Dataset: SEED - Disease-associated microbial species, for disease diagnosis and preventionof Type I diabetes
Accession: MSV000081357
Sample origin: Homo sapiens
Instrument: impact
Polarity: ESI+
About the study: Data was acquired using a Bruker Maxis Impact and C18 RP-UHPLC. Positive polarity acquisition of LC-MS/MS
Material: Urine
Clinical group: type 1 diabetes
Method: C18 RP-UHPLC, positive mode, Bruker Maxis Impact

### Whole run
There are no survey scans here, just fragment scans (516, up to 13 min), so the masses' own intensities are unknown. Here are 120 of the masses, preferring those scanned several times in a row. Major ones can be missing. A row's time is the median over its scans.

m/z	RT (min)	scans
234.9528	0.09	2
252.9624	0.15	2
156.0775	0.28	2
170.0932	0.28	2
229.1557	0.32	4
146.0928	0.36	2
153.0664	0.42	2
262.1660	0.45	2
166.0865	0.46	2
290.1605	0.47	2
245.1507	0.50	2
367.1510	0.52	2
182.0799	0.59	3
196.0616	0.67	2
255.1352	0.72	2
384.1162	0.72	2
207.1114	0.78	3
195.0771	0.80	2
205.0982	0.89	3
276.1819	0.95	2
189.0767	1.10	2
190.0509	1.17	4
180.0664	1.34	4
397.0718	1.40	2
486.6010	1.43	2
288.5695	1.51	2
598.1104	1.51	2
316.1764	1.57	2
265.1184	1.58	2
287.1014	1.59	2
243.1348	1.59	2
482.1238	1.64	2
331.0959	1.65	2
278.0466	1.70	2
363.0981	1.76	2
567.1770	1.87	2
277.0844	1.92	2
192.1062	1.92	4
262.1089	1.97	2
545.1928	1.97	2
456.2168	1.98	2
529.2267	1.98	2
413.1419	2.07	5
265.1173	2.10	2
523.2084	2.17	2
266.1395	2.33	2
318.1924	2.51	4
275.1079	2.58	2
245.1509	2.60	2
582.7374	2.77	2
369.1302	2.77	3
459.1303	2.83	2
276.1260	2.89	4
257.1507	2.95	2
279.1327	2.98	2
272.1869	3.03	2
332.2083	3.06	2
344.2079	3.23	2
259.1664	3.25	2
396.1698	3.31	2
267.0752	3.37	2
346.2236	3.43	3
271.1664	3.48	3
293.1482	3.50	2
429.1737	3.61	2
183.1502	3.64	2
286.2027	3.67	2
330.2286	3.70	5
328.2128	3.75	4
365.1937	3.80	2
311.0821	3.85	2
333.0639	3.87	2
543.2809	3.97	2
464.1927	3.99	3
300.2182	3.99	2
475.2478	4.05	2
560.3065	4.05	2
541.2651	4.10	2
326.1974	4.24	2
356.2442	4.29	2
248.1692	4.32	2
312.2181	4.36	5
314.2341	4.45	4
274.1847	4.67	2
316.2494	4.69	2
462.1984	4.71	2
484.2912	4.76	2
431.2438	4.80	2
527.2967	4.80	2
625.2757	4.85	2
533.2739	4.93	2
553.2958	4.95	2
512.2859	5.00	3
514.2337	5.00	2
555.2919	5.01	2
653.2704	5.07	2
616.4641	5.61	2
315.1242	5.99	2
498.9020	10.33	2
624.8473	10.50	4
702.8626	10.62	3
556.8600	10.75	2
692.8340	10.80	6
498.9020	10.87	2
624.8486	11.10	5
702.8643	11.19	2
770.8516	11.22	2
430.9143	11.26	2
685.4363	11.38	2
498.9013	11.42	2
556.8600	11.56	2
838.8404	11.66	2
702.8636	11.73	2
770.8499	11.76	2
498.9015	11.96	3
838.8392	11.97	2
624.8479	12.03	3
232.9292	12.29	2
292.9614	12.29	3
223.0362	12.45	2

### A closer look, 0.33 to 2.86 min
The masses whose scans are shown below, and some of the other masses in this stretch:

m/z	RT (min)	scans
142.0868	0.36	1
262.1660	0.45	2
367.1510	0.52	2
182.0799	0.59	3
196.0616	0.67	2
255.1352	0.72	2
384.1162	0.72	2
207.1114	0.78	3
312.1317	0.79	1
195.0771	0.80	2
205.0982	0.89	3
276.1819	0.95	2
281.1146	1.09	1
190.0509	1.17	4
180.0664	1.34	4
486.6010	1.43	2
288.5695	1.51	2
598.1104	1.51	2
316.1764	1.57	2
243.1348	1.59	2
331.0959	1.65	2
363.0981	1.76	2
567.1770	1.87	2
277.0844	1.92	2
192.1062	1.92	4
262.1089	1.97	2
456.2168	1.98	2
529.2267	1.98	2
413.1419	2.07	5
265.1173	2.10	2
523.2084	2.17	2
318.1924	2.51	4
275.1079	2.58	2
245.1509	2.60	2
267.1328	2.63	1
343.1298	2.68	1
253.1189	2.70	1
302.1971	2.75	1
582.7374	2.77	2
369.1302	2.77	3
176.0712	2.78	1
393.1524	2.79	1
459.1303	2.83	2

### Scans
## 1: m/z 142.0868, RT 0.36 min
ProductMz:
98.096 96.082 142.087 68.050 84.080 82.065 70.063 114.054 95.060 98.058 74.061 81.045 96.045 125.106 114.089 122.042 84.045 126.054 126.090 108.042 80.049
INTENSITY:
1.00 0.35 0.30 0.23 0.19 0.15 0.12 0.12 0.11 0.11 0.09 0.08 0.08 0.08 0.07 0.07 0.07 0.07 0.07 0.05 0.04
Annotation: The ion is C7H12NO2+. Possibly formed in the source. Estimated probability 1.00.
Peak formulas, by exact mass:
142.087: precursor
126.054: C6H8NO2+
114.054: C5H8NO2+
98.096: C6H12N+
96.082: C6H10N+
96.045: C5H6NO+
84.045: C4H6NO+
82.065: C5H8N+
80.049: C5H6N+
74.061: C3H8NO+
68.050: C4H6N+

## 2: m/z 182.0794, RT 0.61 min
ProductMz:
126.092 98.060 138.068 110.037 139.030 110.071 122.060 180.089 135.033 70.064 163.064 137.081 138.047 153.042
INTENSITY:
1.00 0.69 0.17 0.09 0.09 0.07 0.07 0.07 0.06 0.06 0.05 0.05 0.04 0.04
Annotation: Ion C7H13NNaO3+, likely [M+Na]+ of C7H13NO3; structure open. This ion alone may not settle the call. Estimated probability 0.93.
Peak formulas, by exact mass:
122.060: C7H8NO+
98.060: C5H8NO+
70.064: C4H8N+

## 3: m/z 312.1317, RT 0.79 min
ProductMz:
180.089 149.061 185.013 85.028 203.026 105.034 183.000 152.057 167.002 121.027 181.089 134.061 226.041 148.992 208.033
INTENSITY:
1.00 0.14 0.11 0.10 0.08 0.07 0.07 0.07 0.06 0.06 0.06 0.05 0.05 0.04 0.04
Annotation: Ion C12H18N5O5+, likely [M+H]+ of C12H17N5O5; structure open. Estimated probability 0.94. Likely class: Purine nucleosides.
Peak formulas, by exact mass:
180.089: C7H10N5O+
152.057: C5H6N5O+
134.061: C8H8NO+
105.034: C7H5O+
85.028: C4H5O2+
Structure candidates for C12H17N5O5 [M+H]+, most likely first:
36% N2,N2-Dimethylguanosine, CN(C)c1nc2c(ncn2C2OC(CO)C(O)C2O)c(=O)[nH]1
4% CCn1c(N)c2ncn(C3OC(CO)C(O)C3O)c2nc1=O
60% not listed

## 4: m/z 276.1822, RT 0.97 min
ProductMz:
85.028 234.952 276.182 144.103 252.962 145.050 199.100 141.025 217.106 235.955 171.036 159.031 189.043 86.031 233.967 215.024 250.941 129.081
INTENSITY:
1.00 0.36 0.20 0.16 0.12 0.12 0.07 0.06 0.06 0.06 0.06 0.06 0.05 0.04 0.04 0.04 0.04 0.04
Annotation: acylcarnitine; CAR 6:0;O; C13H25NO5; [M+H]+.
Peak formulas, by exact mass:
276.182: precursor
145.050: C6H9O4+
144.103: C7H14NO2+
85.028: C4H5O2+

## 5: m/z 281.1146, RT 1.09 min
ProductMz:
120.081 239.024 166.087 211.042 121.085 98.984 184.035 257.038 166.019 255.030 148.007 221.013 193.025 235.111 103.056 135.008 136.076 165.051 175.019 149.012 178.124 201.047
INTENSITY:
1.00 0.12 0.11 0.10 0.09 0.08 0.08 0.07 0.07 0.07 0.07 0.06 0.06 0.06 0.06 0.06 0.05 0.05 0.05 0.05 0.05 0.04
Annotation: Ion C13H17N2O5+, likely [M+H]+ of C13H16N2O5; structure open. Estimated probability 0.94. Likely class: Carboxylic acids and derivatives.
Peak formulas, by exact mass:
193.025: C8H5N2O4+
166.087: C9H12NO2+
165.051: C4H9N2O5+
136.076: C8H10NO+
120.081: C8H10N+
Structure candidates for C13H16N2O5 [M+H]+, most likely first:
17% H-phe-asp-oh, NC(Cc1ccccc1)C(=O)NC(CC(=O)O)C(=O)O
9% Asp-Phe, NC(CC(=O)O)C(=O)NC(Cc1ccccc1)C(=O)O
4% beta-aspartyl-phenylalanine, NC(CC(=O)NC(Cc1ccccc1)C(=O)O)C(=O)O
70% not listed

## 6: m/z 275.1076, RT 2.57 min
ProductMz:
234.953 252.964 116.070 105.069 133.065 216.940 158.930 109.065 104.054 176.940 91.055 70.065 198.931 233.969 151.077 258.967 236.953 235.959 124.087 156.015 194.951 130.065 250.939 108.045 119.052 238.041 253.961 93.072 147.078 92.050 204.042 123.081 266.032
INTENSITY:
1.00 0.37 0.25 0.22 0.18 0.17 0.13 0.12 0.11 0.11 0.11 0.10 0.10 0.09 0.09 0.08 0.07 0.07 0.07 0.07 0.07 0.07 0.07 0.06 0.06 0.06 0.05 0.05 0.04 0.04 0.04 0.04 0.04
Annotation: Ion C11H19N2O4S+, likely [M+H]+ of C11H18N2O4S; structure open. Much of the strong signal is not assigned to this ion.

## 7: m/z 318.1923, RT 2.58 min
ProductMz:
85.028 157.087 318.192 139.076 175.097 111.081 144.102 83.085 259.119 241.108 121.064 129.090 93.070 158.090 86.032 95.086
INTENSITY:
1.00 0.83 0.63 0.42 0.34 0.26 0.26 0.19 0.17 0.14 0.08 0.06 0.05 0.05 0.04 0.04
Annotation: A weak lead: CAR 8:1;O2, C15H27NO6, [M+H]+. Estimated probability 0.54.
Peak formulas, by exact mass:
318.192: precursor
259.119: C12H19O6+
241.108: C12H17O5+
175.097: C8H15O4+
157.087: C8H13O3+
144.102: C7H14NO2+
139.076: C8H11O2+
121.064: C8H9O+
111.081: C7H11O+
95.086: C7H11+
93.070: C7H9+
85.028: C4H5O2+
83.085: C6H11+

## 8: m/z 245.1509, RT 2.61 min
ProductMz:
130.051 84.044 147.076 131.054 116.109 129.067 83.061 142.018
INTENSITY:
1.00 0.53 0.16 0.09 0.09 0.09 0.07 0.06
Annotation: [M+H]+ of C11H20N2O4, probably hexanoylglutamine, CCCCCC(=O)NC(CCC(N)=O)C(=O)O. Estimated probability 0.77. Likely class: Carboxylic acids and derivatives.
Peak formulas, by exact mass:
147.076: C5H11N2O3+
130.051: C5H8NO3+
129.067: C5H9N2O2+
84.044: C4H6NO+
83.061: C4H7N2+
Structure candidates for C11H20N2O4 [M+H]+, most likely first:
77% hexanoylglutamine, CCCCCC(=O)NC(CCC(N)=O)C(=O)O
23% not listed

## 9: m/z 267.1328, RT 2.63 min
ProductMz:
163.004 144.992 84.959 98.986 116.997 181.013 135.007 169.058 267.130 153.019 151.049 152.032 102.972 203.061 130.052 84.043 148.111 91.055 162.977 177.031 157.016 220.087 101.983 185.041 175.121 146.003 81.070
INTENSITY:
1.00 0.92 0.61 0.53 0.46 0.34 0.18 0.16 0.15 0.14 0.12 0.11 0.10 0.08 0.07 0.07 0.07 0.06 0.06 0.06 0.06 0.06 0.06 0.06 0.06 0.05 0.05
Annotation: Comes out with scan 8, and together they fit one molecule, C11H20N2O4, as [M+H]+ there and [M+Na]+ here. So this ion is probably C11H20N2NaO4+.

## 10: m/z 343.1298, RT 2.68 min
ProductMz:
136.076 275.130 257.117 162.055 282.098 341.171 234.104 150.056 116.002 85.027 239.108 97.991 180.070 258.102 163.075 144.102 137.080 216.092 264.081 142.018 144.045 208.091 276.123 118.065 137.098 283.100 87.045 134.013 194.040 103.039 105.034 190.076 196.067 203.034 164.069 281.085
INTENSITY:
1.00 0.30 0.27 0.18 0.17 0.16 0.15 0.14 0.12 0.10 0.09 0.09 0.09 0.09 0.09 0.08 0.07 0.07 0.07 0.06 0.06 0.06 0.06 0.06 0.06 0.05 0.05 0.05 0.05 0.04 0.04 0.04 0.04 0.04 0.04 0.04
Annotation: Low-mass fragments fit 136.076 C8H10NO+, 118.065 C8H8N+, 87.045 C4H7O2+. Commonly read as 136.076 (tyrosine immonium), though other structures fit. No formula scored well. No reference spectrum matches.

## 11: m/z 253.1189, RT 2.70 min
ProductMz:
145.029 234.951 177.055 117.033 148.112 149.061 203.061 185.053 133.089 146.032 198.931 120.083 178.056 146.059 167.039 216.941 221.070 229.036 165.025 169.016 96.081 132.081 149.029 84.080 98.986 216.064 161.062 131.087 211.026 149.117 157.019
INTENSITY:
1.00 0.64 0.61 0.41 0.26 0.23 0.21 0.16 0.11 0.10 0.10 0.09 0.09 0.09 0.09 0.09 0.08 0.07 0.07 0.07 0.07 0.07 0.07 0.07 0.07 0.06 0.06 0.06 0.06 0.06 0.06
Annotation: Low-mass fragments fit 148.112 C10H14N+, 132.081 C9H10N+, 96.081 C6H10N+, 84.080 C5H10N+. No formula scored well. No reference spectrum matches.

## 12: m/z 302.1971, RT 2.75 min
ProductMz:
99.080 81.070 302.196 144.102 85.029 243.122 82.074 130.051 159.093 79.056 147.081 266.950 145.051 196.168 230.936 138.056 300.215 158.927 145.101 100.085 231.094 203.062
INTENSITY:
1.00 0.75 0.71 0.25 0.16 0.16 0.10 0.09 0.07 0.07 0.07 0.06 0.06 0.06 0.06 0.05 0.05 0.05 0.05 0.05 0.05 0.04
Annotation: Tentative composition C15H28NO5+. Estimated probability 0.87.
Peak formulas, by exact mass:
302.196: precursor
243.122: C12H19O5+
147.081: C10H11O+
145.101: C11H13+
144.102: C7H14NO2+
138.056: C7H8NO2+
99.080: C6H11O+
85.029: C4H5O2+
81.070: C6H9+

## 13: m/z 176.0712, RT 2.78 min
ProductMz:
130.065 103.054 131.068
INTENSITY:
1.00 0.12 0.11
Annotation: Tentatively Indole-3-acetic acid, O=C(O)Cc1c[nH]c2ccccc12 (C10H9NO2, [M+H]+). Estimated probability 0.54. Likely class: Indoles and derivatives.
Peak formulas, by exact mass:
130.065: C9H8N+
103.054: C8H7+
Structure candidates for C10H9NO2 [M+H]+, most likely first:
54% Indole-3-acetic acid, O=C(O)Cc1c[nH]c2ccccc12
46% not listed

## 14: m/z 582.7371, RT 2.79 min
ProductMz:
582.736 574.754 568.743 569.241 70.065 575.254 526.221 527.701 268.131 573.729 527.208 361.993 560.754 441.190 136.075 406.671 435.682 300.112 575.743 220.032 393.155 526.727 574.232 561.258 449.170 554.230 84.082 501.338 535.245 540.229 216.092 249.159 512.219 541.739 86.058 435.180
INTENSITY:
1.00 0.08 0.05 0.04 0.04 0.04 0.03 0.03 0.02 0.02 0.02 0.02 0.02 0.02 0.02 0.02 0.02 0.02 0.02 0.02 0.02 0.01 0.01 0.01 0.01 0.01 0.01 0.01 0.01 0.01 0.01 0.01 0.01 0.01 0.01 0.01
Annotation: Low-mass fragments fit 84.082 C5H10N+, 70.065 C4H8N+. Commonly read as 84.082 (lysine or pipecolate immonium), 70.065 (proline immonium), though other structures fit. No formula scored well. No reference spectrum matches.

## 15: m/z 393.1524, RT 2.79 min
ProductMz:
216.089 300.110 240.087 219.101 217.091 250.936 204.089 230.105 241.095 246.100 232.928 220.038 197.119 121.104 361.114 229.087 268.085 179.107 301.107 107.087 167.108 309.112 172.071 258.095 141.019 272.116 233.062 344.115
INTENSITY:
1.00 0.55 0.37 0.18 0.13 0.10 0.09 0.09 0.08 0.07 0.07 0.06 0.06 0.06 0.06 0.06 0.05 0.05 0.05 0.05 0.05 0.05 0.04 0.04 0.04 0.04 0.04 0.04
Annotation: Tentatively COC(=O)NC(C(=O)OC)C(O)Cc1c(C)nc2n(C)c3nc[nH]c3c(=O)n12 (C16H20N6O6, [M+H]+). Estimated probability 0.63. Likely class: Carboxylic acids and derivatives.
Peak formulas, by exact mass:
309.112: C15H13N6O2+
300.110: C14H14N5O3+
240.087: C11H14NO5+
216.089: C10H10N5O+
204.089: C9H10N5O+
179.107: C11H15O2+
172.071: C6H10N3O3+
141.019: C6H5O4+
Structure candidates for C16H20N6O6 [M+H]+, most likely first:
63% COC(=O)NC(C(=O)OC)C(O)Cc1c(C)nc2n(C)c3nc[nH]c3c(=O)n12
3% COC(=O)NC(CC(O)c1c(C)nc2n(C)c3nc[nH]c3c(=O)n12)C(=O)OC (in silico)
34% not listed

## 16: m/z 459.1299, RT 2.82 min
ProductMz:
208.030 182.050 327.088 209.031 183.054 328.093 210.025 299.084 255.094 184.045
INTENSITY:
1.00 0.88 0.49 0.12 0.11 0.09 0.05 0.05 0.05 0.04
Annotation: [M+H]+ of C16H22N6O8S, probably CSc1nc(NC(=O)NC(C(=O)O)C(C)O)c2ncn(C3OC(CO)C(O)C3O)c2n1. Estimated probability 0.73. Likely class: Purine nucleosides.
Peak formulas, by exact mass:
327.088: C11H15N6O4S+
255.094: C6H15N4O7+
208.030: C7H6N5OS+
184.045: C4H10NO7+
182.050: C6H8N5S+
Structure candidates for C16H22N6O8S [M+H]+, most likely first:
73% CSc1nc(NC(=O)NC(C(=O)O)C(C)O)c2ncn(C3OC(CO)C(O)C3O)c2n1
27% not listed

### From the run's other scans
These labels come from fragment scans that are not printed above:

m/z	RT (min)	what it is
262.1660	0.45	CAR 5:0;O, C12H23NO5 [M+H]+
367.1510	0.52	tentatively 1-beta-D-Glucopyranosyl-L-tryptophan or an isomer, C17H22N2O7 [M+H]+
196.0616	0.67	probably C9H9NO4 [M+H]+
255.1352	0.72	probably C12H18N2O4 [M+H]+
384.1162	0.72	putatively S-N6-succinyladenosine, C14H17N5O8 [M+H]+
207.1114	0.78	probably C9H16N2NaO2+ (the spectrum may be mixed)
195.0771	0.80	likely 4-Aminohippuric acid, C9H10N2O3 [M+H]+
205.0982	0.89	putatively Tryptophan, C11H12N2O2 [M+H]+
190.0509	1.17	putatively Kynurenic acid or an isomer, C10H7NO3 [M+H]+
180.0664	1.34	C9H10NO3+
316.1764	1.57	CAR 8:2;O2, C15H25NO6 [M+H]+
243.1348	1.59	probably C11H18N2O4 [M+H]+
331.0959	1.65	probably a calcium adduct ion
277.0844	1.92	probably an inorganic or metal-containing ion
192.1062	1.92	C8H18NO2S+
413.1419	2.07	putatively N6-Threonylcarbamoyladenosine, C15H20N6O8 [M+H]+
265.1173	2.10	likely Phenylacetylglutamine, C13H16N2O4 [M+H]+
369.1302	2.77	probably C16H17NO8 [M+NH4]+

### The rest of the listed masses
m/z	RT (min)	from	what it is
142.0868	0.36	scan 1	C7H12NO2+
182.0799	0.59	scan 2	probably C7H13NO3 [M+Na]+
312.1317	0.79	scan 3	probably C12H17N5O5 [M+H]+
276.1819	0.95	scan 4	CAR 6:0;O, C13H25NO5 [M+H]+
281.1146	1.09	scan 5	probably C13H16N2O5 [M+H]+
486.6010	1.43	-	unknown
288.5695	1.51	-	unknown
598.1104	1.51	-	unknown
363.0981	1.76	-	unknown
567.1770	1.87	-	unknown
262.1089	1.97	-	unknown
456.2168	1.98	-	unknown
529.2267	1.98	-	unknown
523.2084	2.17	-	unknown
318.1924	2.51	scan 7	tentatively CAR 8:1;O2, C15H27NO6 [M+H]+
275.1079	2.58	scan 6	probably C11H18N2O4S [M+H]+ (the spectrum may be mixed)
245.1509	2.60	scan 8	likely hexanoylglutamine, C11H20N2O4 [M+H]+
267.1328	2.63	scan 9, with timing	probably [M+Na]+ of the molecule that gives 245.1509 (likely hexanoylglutamine)
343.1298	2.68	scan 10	unknown
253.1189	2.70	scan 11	unknown
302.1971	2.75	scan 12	tentatively C15H28NO5+
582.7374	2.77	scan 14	unknown
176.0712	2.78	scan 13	tentatively Indole-3-acetic acid, C10H9NO2 [M+H]+
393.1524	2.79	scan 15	tentatively COC(=O)NC(C(=O)OC)C(O)Cc1c(C)nc2n(C)c3nc[nH]c3c(=O)n12, C16H20N6O6 [M+H]+
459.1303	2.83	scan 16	likely CSc1nc(NC(=O)NC(C(=O)O)C(C)O)c2ncn(C3OC(CO)C(O)C3O)c2n1, C16H22N6O8S [M+H]+

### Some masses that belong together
- At 2.60 min, 2 masses probably come from one molecule, likely hexanoylglutamine (C11H20N2O4): 245.1509 [M+H]+ and 267.1328 [M+Na]+.